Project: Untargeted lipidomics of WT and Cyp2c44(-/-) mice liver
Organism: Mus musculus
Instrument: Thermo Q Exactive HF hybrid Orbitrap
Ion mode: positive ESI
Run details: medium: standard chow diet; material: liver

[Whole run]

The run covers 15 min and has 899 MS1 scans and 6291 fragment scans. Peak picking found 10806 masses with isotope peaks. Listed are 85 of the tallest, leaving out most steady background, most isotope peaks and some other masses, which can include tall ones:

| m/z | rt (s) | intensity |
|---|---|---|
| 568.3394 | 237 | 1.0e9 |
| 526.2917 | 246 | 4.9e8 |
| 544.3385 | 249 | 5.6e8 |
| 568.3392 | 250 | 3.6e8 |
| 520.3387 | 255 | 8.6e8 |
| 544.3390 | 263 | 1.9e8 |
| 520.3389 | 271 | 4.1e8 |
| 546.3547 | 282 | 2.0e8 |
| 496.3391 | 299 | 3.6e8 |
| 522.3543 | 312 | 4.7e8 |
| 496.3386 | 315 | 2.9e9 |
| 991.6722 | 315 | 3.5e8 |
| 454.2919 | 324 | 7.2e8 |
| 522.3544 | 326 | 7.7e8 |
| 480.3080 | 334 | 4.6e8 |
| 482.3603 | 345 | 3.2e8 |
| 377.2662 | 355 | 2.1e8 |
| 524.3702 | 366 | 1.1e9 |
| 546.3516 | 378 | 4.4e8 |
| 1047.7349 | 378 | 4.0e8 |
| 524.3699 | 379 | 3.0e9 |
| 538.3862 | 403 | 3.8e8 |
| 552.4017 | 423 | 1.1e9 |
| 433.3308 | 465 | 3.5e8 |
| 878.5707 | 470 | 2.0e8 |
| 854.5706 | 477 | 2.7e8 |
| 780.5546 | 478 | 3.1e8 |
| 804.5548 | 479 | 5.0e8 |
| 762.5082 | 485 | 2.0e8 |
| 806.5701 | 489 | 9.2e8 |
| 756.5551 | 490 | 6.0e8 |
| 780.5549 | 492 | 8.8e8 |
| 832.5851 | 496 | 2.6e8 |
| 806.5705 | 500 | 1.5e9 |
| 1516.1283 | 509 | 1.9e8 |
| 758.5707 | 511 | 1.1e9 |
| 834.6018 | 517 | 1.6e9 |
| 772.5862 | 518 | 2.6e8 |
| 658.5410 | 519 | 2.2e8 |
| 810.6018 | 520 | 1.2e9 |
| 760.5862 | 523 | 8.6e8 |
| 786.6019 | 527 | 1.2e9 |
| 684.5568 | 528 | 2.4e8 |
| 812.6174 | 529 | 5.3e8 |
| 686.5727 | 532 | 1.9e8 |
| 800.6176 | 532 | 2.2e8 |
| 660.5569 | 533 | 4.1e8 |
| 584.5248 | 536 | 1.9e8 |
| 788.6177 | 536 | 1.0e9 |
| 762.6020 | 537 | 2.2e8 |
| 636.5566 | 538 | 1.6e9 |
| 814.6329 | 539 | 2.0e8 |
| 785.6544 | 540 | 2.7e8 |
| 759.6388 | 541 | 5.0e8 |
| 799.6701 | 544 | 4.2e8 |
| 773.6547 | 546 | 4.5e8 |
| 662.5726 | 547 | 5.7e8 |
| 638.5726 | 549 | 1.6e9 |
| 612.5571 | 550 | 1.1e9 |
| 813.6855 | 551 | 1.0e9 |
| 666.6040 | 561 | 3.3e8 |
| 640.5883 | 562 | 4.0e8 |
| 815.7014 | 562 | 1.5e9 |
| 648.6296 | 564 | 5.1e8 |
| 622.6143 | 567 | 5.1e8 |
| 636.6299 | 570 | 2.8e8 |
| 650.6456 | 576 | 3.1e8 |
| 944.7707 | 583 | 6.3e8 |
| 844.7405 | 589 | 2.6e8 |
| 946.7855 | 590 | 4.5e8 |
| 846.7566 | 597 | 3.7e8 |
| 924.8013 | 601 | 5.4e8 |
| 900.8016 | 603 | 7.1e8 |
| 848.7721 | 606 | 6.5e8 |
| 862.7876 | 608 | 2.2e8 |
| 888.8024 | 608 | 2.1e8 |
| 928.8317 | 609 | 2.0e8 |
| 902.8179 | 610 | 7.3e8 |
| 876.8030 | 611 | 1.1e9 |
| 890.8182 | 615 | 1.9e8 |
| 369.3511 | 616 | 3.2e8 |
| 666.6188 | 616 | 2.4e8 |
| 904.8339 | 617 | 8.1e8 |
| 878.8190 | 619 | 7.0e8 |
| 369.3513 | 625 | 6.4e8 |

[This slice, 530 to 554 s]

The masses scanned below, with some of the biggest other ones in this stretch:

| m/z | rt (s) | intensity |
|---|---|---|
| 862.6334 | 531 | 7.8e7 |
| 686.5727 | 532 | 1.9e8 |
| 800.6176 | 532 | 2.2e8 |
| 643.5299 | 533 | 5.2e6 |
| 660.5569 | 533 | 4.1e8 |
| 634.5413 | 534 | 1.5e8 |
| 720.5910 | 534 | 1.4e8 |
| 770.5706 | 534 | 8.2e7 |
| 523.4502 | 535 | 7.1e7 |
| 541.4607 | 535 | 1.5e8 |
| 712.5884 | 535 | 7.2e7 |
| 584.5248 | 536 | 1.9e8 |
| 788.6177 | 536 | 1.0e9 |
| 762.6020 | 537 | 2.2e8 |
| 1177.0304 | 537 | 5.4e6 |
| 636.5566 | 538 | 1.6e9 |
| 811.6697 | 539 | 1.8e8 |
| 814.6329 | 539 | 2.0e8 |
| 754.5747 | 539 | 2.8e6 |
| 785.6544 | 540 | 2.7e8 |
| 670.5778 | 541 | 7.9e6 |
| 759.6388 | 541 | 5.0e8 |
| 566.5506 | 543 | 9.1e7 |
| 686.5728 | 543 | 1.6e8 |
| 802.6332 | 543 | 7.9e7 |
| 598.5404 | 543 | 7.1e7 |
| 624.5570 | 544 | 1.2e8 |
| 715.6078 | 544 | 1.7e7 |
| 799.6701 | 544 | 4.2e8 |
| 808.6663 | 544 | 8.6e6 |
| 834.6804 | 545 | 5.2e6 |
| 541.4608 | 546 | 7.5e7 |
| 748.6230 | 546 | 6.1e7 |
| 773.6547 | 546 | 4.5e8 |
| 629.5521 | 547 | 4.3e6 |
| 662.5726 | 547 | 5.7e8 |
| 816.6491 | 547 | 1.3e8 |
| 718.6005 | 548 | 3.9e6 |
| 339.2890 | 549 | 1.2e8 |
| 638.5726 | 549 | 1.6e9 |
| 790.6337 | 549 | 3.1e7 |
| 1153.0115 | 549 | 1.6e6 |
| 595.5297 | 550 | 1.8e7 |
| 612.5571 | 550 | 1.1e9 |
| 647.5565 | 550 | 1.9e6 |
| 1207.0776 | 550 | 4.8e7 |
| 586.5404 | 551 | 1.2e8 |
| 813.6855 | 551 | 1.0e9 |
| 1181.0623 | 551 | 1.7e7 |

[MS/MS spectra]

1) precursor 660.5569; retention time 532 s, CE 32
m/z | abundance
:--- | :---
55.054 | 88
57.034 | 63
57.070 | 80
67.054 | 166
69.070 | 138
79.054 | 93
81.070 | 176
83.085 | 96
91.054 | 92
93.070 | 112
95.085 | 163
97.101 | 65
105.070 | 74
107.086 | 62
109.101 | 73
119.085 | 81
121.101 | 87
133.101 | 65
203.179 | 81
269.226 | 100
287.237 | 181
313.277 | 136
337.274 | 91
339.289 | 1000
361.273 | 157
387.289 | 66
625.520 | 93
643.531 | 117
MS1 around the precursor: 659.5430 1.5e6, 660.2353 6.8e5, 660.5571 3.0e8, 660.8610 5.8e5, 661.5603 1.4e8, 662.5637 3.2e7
Assigned ions: 361.273 C23H37O3+, 339.289 C21H39O3+, 287.237 C20H31O+, 95.085 C7H11+, 81.070 C6H9+, 67.054 C5H7+. Fragments are those of a diacylglycerol. Mass fits DG 18:1_20:4, C41H70O5, as [M+NH4]+.

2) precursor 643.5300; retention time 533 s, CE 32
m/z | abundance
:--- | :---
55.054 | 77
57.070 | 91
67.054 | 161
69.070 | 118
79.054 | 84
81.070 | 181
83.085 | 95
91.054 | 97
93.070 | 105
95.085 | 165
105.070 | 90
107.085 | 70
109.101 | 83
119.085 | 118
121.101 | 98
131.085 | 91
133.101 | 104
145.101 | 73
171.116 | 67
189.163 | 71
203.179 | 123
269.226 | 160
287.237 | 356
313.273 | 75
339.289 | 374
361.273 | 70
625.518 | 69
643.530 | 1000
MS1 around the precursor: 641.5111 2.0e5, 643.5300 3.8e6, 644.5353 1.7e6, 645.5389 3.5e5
Appears at about the same time as scan 1, and the two masses fit one molecule, C41H70O5, as [M+NH4]+ there and [M+H]+ here. The ion is then C41H71O5+.

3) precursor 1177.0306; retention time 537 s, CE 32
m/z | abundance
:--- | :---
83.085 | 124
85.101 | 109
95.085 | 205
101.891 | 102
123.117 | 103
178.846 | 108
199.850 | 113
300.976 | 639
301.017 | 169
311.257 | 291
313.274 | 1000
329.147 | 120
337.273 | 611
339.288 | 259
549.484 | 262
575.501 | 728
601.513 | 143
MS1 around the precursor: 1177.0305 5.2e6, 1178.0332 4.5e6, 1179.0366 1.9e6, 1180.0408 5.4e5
By mass alone: 95.085 C7H11+, 85.101 C6H13+, 83.085 C6H11+.

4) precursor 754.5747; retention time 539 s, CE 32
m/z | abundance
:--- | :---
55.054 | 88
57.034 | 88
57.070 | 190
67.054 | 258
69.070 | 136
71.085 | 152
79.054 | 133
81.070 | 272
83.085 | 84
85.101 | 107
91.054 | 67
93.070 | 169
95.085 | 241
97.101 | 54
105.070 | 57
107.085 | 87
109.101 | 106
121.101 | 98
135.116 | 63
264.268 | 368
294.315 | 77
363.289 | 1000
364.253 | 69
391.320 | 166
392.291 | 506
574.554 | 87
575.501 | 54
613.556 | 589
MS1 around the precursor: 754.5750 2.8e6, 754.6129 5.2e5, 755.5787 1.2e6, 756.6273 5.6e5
Assigned ions: 613.556 C41H73O3+, 392.291 C20H43NO4P+, 363.289 C23H39O3+, 264.268 C18H34N+. Likely formula C43H80NO7P ([M+H]+, ion C43H81NO7P+). (p = 0.95) Likely class: Glycerophospholipids.

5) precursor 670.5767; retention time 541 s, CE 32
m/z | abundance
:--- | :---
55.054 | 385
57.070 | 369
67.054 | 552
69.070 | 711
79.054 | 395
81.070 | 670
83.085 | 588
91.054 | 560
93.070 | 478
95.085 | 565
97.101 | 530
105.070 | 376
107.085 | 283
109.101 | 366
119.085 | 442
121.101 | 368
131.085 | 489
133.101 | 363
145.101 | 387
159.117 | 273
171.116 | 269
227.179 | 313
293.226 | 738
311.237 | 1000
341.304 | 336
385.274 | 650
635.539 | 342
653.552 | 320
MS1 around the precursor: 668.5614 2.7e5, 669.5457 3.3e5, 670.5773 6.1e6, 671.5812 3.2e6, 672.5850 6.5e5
Best ion formula, uncertain: C43H76NO4+.

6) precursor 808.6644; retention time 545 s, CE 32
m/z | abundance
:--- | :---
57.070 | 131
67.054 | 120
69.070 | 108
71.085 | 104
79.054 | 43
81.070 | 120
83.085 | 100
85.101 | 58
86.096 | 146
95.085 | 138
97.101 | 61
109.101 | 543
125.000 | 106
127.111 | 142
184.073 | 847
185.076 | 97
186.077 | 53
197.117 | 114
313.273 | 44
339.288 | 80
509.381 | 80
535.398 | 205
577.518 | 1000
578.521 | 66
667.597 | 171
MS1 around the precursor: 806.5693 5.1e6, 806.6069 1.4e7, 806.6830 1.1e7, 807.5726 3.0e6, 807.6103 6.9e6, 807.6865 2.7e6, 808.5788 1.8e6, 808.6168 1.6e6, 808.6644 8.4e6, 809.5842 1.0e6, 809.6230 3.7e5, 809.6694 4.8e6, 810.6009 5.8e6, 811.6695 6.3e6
By mass alone: 109.101 C8H13+, 95.085 C7H11+, 86.096 C5H12N+, 67.054 C5H7+, 57.070 C4H9+.

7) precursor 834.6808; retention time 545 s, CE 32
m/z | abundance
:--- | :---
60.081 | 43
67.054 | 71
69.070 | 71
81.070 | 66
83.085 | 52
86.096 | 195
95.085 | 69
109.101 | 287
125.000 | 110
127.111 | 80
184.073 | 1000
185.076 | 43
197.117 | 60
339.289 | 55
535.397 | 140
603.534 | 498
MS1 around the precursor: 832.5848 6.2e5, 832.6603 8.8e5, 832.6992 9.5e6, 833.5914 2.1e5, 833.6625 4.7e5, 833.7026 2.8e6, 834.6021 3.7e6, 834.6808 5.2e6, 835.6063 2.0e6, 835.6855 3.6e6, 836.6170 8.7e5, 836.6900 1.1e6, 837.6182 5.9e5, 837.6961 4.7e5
By mass alone: 109.101 C8H13+, 95.085 C7H11+, 86.096 C5H12N+, 69.070 C5H9+, 67.054 C5H7+.

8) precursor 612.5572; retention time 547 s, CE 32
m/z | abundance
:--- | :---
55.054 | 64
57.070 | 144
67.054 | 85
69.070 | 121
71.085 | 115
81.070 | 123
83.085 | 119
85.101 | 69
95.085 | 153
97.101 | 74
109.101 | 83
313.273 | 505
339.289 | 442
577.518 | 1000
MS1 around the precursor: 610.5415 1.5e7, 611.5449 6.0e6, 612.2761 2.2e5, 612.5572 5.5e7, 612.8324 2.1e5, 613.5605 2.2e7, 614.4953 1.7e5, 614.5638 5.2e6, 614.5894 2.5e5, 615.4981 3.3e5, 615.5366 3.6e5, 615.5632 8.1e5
[M+NH4]+ of DG 16:0_18:1, C37H70O5 (rule-based lipid annotation).

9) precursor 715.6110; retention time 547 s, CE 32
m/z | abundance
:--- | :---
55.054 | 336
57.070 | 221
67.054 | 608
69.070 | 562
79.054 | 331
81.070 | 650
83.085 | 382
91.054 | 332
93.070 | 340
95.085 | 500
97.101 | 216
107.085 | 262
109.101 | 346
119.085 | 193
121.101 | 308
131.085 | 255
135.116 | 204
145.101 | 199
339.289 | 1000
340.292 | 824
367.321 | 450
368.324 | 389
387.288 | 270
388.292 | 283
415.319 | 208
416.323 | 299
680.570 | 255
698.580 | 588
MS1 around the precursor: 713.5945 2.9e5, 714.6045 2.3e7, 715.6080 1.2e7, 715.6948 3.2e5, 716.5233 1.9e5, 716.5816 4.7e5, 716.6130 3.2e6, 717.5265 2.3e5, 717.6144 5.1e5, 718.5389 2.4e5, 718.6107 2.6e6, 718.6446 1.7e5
Mass differences fit NH3 to 698.580, H2O + NH3 to 680.570. By mass alone: 95.085 C7H11+, 83.085 C6H11+, 81.070 C6H9+, 69.070 C5H9+, 67.054 C5H7+.

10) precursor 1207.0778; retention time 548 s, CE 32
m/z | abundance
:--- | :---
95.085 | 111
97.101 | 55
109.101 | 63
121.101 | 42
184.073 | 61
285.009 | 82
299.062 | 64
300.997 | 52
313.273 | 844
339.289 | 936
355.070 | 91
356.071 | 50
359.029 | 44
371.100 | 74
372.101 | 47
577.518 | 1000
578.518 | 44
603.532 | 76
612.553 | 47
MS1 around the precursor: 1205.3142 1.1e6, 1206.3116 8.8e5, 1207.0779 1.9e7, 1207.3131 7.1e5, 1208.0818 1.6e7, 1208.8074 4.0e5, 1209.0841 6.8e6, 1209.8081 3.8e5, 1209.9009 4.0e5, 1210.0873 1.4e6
Comes out with scan 8, and the two masses fit one molecule, C37H70O5, as [M+NH4]+ there and [2M+NH4]+ here. So this ion is probably C74H144NO10+.

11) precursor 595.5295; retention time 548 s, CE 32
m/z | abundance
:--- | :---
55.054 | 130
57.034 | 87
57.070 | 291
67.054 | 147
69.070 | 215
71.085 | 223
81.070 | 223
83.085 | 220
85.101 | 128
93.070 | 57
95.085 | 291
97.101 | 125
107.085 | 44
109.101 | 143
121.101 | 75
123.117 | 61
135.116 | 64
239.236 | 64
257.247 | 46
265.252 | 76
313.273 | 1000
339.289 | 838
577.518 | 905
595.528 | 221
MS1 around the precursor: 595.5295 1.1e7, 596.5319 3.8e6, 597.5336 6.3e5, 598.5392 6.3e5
Appears at about the same time as scan 8, and the two masses fit one molecule, C37H70O5, as [M+NH4]+ there and [M+H]+ here. That would make the ion C37H71O5+.

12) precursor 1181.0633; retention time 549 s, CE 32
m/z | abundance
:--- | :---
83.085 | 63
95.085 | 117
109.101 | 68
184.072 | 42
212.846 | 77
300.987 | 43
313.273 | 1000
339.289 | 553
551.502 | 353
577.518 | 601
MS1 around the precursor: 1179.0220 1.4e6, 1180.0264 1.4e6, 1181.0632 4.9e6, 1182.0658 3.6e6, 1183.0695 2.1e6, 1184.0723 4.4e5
By mass alone: 109.101 C8H13+, 95.085 C7H11+, 83.085 C6H11+.

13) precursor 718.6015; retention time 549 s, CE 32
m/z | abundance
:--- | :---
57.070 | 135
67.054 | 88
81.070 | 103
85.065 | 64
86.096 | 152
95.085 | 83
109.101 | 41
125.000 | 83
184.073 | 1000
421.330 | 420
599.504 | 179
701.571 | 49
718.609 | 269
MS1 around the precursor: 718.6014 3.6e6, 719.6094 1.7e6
By mass alone: 95.085 C7H11+, 86.096 C5H12N+, 81.070 C6H9+, 67.054 C5H7+, 57.070 C4H9+.

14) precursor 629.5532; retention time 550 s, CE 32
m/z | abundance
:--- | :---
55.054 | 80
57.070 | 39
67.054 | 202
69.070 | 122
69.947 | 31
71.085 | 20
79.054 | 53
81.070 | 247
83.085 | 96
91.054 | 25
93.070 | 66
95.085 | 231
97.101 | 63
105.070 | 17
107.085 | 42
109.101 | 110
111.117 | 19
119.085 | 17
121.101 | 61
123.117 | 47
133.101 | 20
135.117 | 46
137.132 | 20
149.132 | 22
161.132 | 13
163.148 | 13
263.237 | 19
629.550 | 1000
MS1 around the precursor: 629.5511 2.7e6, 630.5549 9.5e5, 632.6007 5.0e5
Fragments: 95.085 C7H11+, 81.070 C6H9+, 67.054 C5H7+. Best ion formula, uncertain: C41H73O4+.

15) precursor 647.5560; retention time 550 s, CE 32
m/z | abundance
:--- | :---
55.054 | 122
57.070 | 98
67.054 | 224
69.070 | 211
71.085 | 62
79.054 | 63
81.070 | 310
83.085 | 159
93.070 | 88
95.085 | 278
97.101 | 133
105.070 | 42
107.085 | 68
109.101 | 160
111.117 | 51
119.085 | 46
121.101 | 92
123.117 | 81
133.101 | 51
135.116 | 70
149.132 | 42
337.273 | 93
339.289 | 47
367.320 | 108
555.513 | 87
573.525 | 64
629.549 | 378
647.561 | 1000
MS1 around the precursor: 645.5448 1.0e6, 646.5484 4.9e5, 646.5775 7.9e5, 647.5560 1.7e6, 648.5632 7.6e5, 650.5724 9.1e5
Likely formula C41H74O5 ([M+H]+, ion C41H75O5+). (p = 0.77)

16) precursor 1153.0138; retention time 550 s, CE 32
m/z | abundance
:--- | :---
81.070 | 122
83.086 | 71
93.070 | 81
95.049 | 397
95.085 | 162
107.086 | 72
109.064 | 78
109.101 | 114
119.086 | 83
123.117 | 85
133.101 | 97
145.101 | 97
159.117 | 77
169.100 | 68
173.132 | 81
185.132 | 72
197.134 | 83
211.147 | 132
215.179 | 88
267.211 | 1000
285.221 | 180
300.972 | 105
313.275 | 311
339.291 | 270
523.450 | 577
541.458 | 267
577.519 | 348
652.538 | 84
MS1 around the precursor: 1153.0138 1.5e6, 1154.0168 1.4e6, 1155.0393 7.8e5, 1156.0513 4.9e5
By mass alone: 145.101 C11H13+, 133.101 C10H13+, 109.101 C8H13+, 95.085 C7H11+, 81.070 C6H9+.

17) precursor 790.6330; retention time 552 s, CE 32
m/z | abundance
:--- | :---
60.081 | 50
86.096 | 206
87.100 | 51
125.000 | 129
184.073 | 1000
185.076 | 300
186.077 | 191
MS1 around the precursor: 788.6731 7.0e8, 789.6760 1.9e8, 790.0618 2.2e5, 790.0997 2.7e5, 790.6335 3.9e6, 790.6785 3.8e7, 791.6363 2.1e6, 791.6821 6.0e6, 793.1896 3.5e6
Ion formula C44H89NO8P+; adduct and structure open. (p = 1.00)

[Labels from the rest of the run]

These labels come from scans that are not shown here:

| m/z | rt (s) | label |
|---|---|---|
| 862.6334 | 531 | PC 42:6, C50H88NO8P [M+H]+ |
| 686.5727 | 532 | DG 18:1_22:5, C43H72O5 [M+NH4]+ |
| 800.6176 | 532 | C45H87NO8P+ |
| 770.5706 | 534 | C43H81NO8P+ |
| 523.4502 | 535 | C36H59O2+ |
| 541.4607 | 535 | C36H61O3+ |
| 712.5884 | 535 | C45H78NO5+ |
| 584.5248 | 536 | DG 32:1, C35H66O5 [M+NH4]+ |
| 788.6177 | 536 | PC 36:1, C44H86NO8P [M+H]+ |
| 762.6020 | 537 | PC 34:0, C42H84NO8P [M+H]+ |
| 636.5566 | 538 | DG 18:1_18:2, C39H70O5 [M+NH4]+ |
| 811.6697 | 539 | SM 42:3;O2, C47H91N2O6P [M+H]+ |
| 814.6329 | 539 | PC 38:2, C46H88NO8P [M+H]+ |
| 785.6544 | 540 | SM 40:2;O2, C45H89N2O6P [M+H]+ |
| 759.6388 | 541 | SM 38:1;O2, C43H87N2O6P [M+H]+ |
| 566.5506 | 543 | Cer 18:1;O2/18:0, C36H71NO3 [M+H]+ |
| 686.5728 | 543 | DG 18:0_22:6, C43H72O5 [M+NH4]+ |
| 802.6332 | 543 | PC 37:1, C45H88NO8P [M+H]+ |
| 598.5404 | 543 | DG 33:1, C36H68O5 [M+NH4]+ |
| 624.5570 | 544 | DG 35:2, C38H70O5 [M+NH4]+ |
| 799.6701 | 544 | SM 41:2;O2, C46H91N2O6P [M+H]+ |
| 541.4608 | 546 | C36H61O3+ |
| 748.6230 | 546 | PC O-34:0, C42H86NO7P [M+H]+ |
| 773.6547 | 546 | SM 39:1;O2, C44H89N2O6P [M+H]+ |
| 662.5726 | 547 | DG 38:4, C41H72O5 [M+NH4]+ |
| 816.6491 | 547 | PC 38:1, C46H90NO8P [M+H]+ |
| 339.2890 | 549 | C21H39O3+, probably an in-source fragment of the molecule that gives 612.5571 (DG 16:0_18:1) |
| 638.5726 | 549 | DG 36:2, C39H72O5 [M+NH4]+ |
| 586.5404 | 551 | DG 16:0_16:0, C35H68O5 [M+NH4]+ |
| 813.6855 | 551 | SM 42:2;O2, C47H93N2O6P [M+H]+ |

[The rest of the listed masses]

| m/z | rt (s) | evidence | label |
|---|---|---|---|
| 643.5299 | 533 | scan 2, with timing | probably [M+H]+ of the molecule that gives 660.5569 (DG 18:1_20:4) |
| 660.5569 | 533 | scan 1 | DG 18:1_20:4, C41H70O5 [M+NH4]+ |
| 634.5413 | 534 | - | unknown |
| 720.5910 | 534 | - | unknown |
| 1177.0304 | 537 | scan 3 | unknown |
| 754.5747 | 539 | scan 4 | probably C43H80NO7P [M+H]+ |
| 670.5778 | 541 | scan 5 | tentatively C43H76NO4+ |
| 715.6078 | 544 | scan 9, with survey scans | probably an isotope peak of 714.6041 |
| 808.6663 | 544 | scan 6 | unknown |
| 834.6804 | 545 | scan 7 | unknown |
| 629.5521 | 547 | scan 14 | tentatively C41H73O4+ |
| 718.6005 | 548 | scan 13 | unknown |
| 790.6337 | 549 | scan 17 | C44H89NO8P+ |
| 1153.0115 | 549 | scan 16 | unknown |
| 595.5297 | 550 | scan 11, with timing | probably [M+H]+ of the molecule that gives 612.5571 (DG 16:0_18:1) |
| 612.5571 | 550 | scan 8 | DG 16:0_18:1, C37H70O5 [M+NH4]+ |
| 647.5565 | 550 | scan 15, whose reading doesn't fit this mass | unknown |
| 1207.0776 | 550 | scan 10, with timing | probably [2M+NH4]+ of the molecule that gives 612.5571 (DG 16:0_18:1) |
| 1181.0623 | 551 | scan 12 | unknown |

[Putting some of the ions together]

- At 533 s, 2 masses probably come from one molecule, DG 18:1_20:4 (C41H70O5): 660.5569 [M+NH4]+ and 643.5299 [M+H]+.
- At 550 s, 4 masses probably come from one molecule, DG 16:0_18:1 (C37H70O5): 612.5571 [M+NH4]+, 595.5297 [M+H]+, 1207.0776 [2M+NH4]+ and 339.2890 fragment.